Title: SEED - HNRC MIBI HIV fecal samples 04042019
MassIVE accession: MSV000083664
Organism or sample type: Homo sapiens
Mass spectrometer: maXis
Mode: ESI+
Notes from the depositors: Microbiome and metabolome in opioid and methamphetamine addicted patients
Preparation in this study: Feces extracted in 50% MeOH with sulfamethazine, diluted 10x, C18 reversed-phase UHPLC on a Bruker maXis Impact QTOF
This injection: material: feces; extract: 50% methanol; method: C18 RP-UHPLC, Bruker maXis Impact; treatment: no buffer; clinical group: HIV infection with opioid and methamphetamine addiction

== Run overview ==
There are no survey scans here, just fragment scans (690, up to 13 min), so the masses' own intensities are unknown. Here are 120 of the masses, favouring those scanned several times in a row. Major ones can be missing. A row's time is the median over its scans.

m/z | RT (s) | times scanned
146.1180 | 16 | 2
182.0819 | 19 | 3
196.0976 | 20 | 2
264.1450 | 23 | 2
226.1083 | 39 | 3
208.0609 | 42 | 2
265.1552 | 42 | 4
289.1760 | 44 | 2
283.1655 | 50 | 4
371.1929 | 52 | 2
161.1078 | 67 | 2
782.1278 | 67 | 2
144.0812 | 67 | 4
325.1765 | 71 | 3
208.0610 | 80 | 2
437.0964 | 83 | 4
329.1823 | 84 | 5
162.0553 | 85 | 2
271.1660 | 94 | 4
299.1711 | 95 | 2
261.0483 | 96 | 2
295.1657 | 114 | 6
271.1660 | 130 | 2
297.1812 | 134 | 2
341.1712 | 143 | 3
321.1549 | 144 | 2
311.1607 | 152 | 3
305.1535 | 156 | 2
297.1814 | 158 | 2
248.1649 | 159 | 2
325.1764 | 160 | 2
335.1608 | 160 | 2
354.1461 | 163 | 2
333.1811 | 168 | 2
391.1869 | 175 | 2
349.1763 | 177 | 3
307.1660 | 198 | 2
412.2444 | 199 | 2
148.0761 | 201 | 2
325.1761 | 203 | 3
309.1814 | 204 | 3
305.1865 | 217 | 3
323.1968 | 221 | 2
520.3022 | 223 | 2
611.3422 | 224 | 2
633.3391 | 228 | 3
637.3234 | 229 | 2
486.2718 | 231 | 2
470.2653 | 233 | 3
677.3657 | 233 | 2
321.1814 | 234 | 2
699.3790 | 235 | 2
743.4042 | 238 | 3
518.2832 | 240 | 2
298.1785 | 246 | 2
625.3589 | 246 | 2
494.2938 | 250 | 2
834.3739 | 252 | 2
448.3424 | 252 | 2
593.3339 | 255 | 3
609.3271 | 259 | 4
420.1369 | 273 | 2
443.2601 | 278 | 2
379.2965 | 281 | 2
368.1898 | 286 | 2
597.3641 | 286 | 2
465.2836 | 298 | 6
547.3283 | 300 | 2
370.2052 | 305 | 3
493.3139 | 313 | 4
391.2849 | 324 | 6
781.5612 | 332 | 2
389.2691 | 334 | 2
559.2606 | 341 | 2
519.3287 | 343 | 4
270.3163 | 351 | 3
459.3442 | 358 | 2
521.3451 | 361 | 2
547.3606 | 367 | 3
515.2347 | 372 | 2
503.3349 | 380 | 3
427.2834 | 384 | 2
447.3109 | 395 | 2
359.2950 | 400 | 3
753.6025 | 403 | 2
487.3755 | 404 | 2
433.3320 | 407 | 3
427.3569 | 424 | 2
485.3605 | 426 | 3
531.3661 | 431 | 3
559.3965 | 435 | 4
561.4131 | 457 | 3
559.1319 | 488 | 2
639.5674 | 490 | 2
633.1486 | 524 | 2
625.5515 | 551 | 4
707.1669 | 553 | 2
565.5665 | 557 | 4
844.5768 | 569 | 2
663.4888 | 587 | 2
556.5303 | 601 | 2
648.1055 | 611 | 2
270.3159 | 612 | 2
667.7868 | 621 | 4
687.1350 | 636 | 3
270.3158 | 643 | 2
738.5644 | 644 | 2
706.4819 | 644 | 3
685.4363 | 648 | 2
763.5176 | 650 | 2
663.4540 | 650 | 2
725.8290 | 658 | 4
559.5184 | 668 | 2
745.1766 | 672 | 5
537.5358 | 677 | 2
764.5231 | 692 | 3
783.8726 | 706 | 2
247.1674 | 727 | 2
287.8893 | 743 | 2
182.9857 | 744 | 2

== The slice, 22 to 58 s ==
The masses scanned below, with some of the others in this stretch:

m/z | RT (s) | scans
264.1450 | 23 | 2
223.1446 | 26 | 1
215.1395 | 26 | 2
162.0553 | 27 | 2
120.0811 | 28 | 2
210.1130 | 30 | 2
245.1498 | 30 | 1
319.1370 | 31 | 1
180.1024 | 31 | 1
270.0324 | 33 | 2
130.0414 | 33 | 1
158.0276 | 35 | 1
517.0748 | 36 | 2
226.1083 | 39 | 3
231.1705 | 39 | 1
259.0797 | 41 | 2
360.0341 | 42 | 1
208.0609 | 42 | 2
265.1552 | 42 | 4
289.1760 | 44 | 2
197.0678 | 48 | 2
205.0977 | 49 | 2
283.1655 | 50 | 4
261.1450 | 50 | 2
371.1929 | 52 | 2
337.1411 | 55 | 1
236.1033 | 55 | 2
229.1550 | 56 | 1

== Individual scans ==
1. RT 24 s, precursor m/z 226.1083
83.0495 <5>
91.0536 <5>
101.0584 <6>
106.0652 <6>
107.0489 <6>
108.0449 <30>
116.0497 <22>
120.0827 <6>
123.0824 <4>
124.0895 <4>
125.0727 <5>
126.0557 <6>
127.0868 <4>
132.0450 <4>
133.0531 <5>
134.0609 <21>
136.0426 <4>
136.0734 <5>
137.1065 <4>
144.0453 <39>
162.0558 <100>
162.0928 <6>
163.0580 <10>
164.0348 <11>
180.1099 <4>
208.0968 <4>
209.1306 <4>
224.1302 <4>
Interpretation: Likely formula C11H15NO4 ([M+H]+, ion C11H16NO4+).
Annotated peaks:
- 164.0348: C8H6NO3+
- 162.0558: C9H8NO2+
- 144.0453: C9H6NO+
- 134.0609: C8H8NO+
- 132.0450: C8H6NO+
- 126.0557: C6H8NO2+
- 116.0497: C8H6N+
- 108.0449: C6H6NO+
- 107.0489: C7H7O+
- 106.0652: C7H8N+
- 91.0536: C7H7+
- 83.0495: C5H7O+

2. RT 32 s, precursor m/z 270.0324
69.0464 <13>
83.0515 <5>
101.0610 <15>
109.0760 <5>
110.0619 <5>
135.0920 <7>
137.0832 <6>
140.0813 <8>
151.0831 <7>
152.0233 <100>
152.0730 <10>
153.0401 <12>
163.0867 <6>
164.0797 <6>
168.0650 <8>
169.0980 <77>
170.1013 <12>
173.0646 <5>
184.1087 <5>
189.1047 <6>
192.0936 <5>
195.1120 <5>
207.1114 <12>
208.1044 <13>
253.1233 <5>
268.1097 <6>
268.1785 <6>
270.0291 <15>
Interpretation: [M+Na]+ of C8H10FN3O3S; best candidate, uncertain: Emtricitabine, Nc1nc(=O)n(C2CSC(CO)O2)cc1F.

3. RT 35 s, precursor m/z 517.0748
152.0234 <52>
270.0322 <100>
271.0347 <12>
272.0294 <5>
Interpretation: Appears at about the same time as scan 2, and together they fit one molecule, C8H10FN3O3S, as [M+Na]+ there and [2M+Na]+ here. That would make the ion C16H20F2N6NaO6S2+.

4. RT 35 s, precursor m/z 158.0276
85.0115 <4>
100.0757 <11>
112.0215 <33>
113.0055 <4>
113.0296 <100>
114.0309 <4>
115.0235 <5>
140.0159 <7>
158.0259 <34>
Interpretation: [M+H]+ of C6H7NO2S, probably Cc1ncsc1CC(=O)O.
Ranked candidates for C6H7NO2S [M+H]+:
- Cc1ncsc1CC(=O)O 0.74
- not listed 0.26
Annotated peaks:
- 158.0259: precursor
- 140.0159: C6H6NOS+
- 112.0215: C5H6NS+

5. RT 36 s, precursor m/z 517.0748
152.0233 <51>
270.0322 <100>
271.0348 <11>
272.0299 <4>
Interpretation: Elutes with scan 2, and the two masses fit one molecule, C8H10FN3O3S, as [M+Na]+ there and [2M+Na]+ here. That would make the ion C16H20F2N6NaO6S2+.

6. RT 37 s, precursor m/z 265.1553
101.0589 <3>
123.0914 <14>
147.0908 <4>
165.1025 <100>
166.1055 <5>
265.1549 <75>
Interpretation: Likely formula C14H20N2O3 ([M+H]+, ion C14H21N2O3+). This scan alone may not settle the call.
Ranked candidates for C14H20N2O3 [M+H]+:
- 2-(5-aminopentanoylamino)-3-phenylpropanoic acid, NCCCCC(=O)NC(Cc1ccccc1)C(=O)O 0.17
- 2-(4-aminopentanoylamino)-3-phenylpropanoic acid, CC(N)CCC(=O)NC(Cc1ccccc1)C(=O)O 0.08
- 2-[(4-amino-2-methylbutanoyl)amino]-3-phenylpropanoic acid, CC(CCN)C(=O)NC(Cc1ccccc1)C(=O)O 0.03
- not listed 0.72
Annotated peaks:
- 265.1549: precursor
- 165.1025: C9H13N2O+
- 123.0914: C7H11N2+

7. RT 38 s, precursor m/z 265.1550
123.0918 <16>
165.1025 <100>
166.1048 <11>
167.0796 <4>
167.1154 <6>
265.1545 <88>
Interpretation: [M+H]+ of C14H20N2O3; a weak lead is 2-(5-aminopentanoylamino)-3-phenylpropanoic acid, NCCCCC(=O)NC(Cc1ccccc1)C(=O)O or something close to it. This scan alone may not settle the call.
Ranked candidates for C14H20N2O3 [M+H]+:
- 2-(5-aminopentanoylamino)-3-phenylpropanoic acid, NCCCCC(=O)NC(Cc1ccccc1)C(=O)O 0.21
- 2-(4-aminopentanoylamino)-3-phenylpropanoic acid, CC(N)CCC(=O)NC(Cc1ccccc1)C(=O)O 0.10
- 2-[(4-amino-2-methylbutanoyl)amino]-3-phenylpropanoic acid, CC(CCN)C(=O)NC(Cc1ccccc1)C(=O)O 0.04
- not listed 0.65
Annotated peaks:
- 265.1545: precursor
- 165.1025: C9H13N2O+
- 123.0918: C7H11N2+

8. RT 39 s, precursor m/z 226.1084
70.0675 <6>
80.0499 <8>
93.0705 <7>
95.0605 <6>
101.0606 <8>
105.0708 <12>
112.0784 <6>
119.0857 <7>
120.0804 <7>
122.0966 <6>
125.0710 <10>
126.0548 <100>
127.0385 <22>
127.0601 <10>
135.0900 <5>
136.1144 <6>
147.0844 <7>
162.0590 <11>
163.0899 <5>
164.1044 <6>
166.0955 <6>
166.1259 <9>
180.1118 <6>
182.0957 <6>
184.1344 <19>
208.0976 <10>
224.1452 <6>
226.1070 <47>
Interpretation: Ion formula probably C11H16NO4+.
Annotated peaks:
- 226.1070: precursor
- 208.0976: C11H14NO3+
- 127.0385: C6H7O3+
- 126.0548: C6H8NO2+
- 122.0966: C8H12N+
- 120.0804: C8H10N+
- 119.0857: C9H11+
- 105.0708: C8H9+
- 101.0606: C5H9O2+
- 93.0705: C7H9+
- 80.0499: C5H6N+

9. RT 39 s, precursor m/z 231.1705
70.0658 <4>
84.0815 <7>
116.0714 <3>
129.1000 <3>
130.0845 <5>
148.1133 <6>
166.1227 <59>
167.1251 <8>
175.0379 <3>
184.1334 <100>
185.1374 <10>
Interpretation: Likely formula C11H22N2O3 ([M+H]+, ion C11H23N2O3+). This scan alone may not settle the call.
Annotated peaks:
- 184.1334: C10H18NO2+
- 166.1227: C10H16NO+
- 148.1133: C10H14N+
- 84.0815: C5H10N+
- 70.0658: C4H8N+

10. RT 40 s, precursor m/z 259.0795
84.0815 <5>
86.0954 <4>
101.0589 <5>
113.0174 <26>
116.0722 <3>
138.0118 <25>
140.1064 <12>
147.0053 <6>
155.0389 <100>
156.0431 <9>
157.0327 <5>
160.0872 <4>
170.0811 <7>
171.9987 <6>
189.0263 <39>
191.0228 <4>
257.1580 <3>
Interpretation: [M+H]+ of C8H14N6S2, probably N=C(N)CCSCc1csc(N=C(N)N)n1.
Ranked candidates for C8H14N6S2 [M+H]+:
- N=C(N)CCSCc1csc(N=C(N)N)n1 0.75
- not listed 0.25
Annotated peaks:
- 189.0263: C5H9N4S2+ (piece *SCc1csc(N=C(N)N)n1)
- 155.0389: C5H7N4S+ (piece *Cc1csc(N=C(N)N)n1)
- 147.0053: C4H7N2S2+
- 138.0118: C5H4N3S+
- 113.0174: C4H5N2S+
- 84.0815: C5H10N+

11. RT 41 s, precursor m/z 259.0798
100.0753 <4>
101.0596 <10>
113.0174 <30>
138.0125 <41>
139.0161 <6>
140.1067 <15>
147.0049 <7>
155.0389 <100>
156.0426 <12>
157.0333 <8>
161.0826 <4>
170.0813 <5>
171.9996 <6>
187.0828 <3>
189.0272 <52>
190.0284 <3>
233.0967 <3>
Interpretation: [M+H]+ of C8H14N6S2, probably N=C(N)CCSCc1csc(N=C(N)N)n1.
Ranked candidates for C8H14N6S2 [M+H]+:
- N=C(N)CCSCc1csc(N=C(N)N)n1 0.74
- not listed 0.26
Annotated peaks:
- 189.0272: C5H9N4S2+ (piece *SCc1csc(N=C(N)N)n1)
- 171.9996: C5H6N3S2+
- 155.0389: C5H7N4S+ (piece *Cc1csc(N=C(N)N)n1)
- 147.0049: C4H7N2S2+
- 138.0125: C5H4N3S+
- 113.0174: C4H5N2S+

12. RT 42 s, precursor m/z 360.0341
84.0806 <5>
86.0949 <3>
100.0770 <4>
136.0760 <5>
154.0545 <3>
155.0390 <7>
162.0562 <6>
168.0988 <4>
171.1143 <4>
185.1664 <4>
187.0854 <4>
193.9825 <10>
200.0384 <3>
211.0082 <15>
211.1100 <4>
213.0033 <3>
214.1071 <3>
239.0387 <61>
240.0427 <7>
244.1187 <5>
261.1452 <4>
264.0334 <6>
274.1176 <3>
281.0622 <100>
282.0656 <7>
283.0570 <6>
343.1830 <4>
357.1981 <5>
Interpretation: [M+Na]+ of C8H15N7O2S3. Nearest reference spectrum famotidine, NC(N)=Nc1nc(CSCCC(N)=NS(N)(=O)=O)cs1; the fit is partial, so an isomer is as likely.
Annotated peaks:
- 281.0622: C8H14N6NaS2+
- 211.0082: C5H8N4NaS2+
- 193.9825: C5H5N3NaS2+
- 155.0390: C5H7N4S+

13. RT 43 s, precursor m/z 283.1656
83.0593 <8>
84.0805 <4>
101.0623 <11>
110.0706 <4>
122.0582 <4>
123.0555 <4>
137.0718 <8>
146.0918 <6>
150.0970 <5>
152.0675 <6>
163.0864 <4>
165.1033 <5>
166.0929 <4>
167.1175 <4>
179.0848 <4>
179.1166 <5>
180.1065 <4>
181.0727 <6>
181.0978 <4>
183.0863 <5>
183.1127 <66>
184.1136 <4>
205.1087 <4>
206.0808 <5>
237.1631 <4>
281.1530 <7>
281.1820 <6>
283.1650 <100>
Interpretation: Ion formula probably C14H23N2O4+.
Annotated peaks:
- 283.1650: precursor
- 206.0808: C11H12NO3+
- 183.1127: C9H15N2O2+
- 181.0978: C9H13N2O2+
- 167.1175: C9H15N2O+
- 165.1033: C9H13N2O+
- 163.0864: C9H11N2O+
- 137.0718: C7H9N2O+
- 123.0555: C6H7N2O+
- 84.0805: C5H10N+

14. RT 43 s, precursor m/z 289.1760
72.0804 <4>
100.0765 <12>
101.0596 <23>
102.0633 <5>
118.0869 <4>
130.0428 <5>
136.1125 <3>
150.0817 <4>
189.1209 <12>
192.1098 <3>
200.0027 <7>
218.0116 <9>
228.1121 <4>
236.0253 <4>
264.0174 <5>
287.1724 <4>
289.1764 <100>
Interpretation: Ion formula probably C13H25N2O5+.

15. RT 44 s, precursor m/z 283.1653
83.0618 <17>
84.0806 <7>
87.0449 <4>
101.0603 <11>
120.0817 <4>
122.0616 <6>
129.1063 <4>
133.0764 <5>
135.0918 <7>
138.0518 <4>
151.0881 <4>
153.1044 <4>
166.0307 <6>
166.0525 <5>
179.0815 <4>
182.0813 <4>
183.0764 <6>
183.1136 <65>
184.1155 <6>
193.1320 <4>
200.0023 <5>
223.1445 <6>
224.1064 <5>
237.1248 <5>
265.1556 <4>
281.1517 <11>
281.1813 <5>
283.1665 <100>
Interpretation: Ion formula probably C14H23N2O4+.
Annotated peaks:
- 283.1665: precursor
- 265.1556: C14H21N2O3+
- 237.1248: C12H17N2O3+
- 223.1445: C12H19N2O2+
- 183.1136: C9H15N2O2+
- 183.0764: C8H11N2O3+
- 182.0813: C9H12NO3+
- 179.0815: C9H11N2O2+
- 135.0918: C8H11N2+
- 133.0764: C8H9N2+
- 120.0817: C8H10N+
- 101.0603: C5H9O2+
- 87.0449: C4H7O2+
- 84.0806: C5H10N+

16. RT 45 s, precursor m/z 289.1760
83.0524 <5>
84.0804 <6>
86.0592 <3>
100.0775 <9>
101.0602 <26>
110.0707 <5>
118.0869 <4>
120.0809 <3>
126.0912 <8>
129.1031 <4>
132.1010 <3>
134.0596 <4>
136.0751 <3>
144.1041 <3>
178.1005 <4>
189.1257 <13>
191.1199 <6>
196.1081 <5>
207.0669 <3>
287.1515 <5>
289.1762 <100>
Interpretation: Ion formula probably C13H25N2O5+. This scan alone may not settle the call.

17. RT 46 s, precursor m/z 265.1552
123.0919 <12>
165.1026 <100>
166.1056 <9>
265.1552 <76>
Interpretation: Candidate ion formulas, none certain: C14H21N2O3+, score 0.85. If right, neutral C14H20N2O3, [M+H]+. If C14H21N2O3+: fragment formulas: 165.1026 C9H13N2O+, 123.0919 C7H11N2+.

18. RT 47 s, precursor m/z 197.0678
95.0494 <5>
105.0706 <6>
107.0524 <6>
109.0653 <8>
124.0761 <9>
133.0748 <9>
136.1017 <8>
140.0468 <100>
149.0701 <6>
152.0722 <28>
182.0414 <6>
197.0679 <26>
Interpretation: Composition C7H9N4O3+; not identified further. This scan alone may not settle the call.

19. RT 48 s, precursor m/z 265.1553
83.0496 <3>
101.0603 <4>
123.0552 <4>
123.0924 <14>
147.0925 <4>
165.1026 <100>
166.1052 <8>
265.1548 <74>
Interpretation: Candidate ion formulas, none certain: C14H21N2O3+, score 0.81. If right, neutral C14H20N2O3, [M+H]+. If C14H21N2O3+: fragment formulas: 165.1026 C9H13N2O+, 147.0925 C9H11N2+, 123.0924 C7H11N2+.

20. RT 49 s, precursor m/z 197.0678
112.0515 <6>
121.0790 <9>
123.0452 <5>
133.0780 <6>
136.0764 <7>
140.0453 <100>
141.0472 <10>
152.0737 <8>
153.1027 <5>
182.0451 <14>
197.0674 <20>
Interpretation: [M+H]+ of C7H8N4O3; a weak lead is 1,7-dimethyluric acid, Cn1c(=O)[nH]c2[nH]c(=O)n(C)c2c1=O or something close to it. This scan alone may not settle the call.
Ranked candidates for C7H8N4O3 [M+H]+:
- 1,7-dimethyluric acid, Cn1c(=O)[nH]c2[nH]c(=O)n(C)c2c1=O 0.17
- 1,9-dimethyluric acid, Cn1c(=O)[nH]c2c([nH]c(=O)n2C)c1=O 0.05
- not listed 0.78
Annotated peaks:
- 197.0674: precursor
- 140.0453: C5H6N3O2+
- 112.0515: C4H6N3O+

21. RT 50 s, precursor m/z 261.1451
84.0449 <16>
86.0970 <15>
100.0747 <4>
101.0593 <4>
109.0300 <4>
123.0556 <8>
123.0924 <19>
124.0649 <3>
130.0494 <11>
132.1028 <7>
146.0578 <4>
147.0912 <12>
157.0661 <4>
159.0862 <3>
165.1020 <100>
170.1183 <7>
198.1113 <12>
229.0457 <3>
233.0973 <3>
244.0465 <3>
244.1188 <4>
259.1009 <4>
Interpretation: Likely gamma-Glutamylleucine, CC(C)CC(NC(=O)CCC(N)C(=O)O)C(=O)O or a close isomer (C11H20N2O5, [M+H]+). This scan alone may not settle the call.
Ranked candidates for C11H20N2O5 [M+H]+:
- gamma-Glutamylleucine, CC(C)CC(NC(=O)CCC(N)C(=O)O)C(=O)O 0.39
- gamma-Glu-Ile, CCC(C)C(NC(=O)CCC(N)C(=O)O)C(=O)O 0.04
- CC(C)CC(NC(CCC(N)=O)C(=O)O)C(=O)O 0.03
- not listed 0.54
Annotated peaks:
- 244.1188: C11H18NO5+
- 170.1183: C9H16NO2+
- 165.1020: C9H13N2O+
- 147.0912: C9H11N2+
- 132.1028: C6H14NO2+
- 130.0494: C5H8NO3+
- 123.0924: C7H11N2+
- 123.0556: C6H7N2O+
- 86.0970: C5H12N+
- 84.0449: C4H6NO+

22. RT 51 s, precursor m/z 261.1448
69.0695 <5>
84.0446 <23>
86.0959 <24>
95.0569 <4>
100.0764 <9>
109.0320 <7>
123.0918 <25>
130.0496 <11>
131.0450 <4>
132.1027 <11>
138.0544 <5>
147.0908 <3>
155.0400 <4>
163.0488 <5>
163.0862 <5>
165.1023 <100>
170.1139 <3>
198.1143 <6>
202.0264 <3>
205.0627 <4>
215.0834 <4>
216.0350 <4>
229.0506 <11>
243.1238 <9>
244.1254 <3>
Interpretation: Likely gamma-Glutamylleucine, CC(C)CC(NC(=O)CCC(N)C(=O)O)C(=O)O or a close isomer (C11H20N2O5, [M+H]+). This scan alone may not settle the call.
Ranked candidates for C11H20N2O5 [M+H]+:
- gamma-Glutamylleucine, CC(C)CC(NC(=O)CCC(N)C(=O)O)C(=O)O 0.43
- gamma-Glu-Ile, CCC(C)C(NC(=O)CCC(N)C(=O)O)C(=O)O 0.04
- CC(C)CC(NC(CCC(N)=O)C(=O)O)C(=O)O 0.03
- Glu-Leu, CC(C)CC(NC(=O)C(N)CCC(=O)O)C(=O)O 0.03
- not listed 0.47
Annotated peaks:
- 165.1023: C9H13N2O+
- 163.0862: C9H11N2O+
- 138.0544: C7H8NO2+
- 132.1027: C6H14NO2+
- 130.0496: C5H8NO3+
- 123.0918: C7H11N2+
- 100.0764: C5H10NO+
- 86.0959: C5H12N+
- 84.0446: C4H6NO+
- 69.0695: C5H9+

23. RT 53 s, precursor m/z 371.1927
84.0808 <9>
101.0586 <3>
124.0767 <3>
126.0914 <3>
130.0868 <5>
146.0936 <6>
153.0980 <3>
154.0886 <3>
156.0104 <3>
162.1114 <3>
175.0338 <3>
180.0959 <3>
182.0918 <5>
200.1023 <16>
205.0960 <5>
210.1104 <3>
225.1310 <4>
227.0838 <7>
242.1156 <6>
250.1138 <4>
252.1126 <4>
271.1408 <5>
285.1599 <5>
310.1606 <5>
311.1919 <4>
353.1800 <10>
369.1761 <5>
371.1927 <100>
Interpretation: By mass alone: 130.0868 C6H12NO2+, 126.0914 C7H12NO+, 124.0767 C7H10NO+, 84.0808 C5H10N+. Commonly read as 84.0808 (lysine or pipecolate immonium), though other structures fit.

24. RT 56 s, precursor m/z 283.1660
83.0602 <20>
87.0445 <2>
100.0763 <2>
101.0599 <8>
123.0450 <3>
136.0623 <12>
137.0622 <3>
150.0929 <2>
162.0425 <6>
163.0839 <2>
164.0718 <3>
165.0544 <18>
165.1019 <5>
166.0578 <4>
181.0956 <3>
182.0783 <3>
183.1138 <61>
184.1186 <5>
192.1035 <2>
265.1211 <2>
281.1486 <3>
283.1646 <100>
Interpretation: Candidate ion formulas, none certain: C14H23N2O4+, score 0.84. If right, neutral C14H22N2O4, [M+H]+. If C14H23N2O4+: fragments: 183.1138 C9H15N2O2+, 165.1019 C9H13N2O+, 165.0544 C9H9O3+, 164.0718 C9H10NO2+, 123.0450 C7H7O2+, 101.0599 C5H9O2+, 83.0602 C4H7N2+.

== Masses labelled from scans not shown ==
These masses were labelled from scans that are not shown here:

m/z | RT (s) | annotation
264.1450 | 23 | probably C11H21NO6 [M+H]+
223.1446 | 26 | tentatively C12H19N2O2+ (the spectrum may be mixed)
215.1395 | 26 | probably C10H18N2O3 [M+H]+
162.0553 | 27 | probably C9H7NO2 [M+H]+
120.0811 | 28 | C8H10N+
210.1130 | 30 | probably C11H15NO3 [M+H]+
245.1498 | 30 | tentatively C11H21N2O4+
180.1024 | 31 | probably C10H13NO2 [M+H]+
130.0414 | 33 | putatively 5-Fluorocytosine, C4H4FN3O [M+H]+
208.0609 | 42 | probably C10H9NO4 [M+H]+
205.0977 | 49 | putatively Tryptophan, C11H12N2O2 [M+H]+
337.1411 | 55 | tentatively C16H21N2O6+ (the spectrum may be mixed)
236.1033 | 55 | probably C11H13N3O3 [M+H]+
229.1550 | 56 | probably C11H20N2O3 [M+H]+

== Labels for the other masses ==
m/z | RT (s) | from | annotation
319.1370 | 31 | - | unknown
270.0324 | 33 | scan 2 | tentatively Emtricitabine, C8H10FN3O3S [M+Na]+
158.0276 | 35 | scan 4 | likely Cc1ncsc1CC(=O)O, C6H7NO2S [M+H]+
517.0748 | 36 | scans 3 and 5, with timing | probably [2M+Na]+ of the molecule that gives 270.0324 (tentatively Emtricitabine)
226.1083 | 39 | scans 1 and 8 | probably C11H15NO4 [M+H]+
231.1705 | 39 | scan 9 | probably C11H22N2O3 [M+H]+
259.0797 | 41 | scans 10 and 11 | likely N=C(N)CCSCc1csc(N=C(N)N)n1, C8H14N6S2 [M+H]+
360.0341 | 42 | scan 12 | tentatively famotidine or an isomer, C8H15N7O2S3 [M+Na]+
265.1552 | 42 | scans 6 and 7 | tentatively 2-(5-aminopentanoylamino)-3-phenylpropanoic acid or an isomer, C14H20N2O3 [M+H]+
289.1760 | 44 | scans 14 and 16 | tentatively C13H25N2O5+
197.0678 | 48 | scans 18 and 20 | tentatively 1,7-dimethyluric acid or an isomer, C7H8N4O3 [M+H]+
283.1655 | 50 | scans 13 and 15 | tentatively C14H23N2O4+
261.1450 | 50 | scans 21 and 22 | likely gamma-Glutamylleucine or an isomer, C11H20N2O5 [M+H]+
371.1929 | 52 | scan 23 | unknown

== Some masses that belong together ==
- At 33 s, 2 masses probably come from one molecule, tentatively Emtricitabine (C8H10FN3O3S): 270.0324 [M+Na]+ and 517.0748 [2M+Na]+.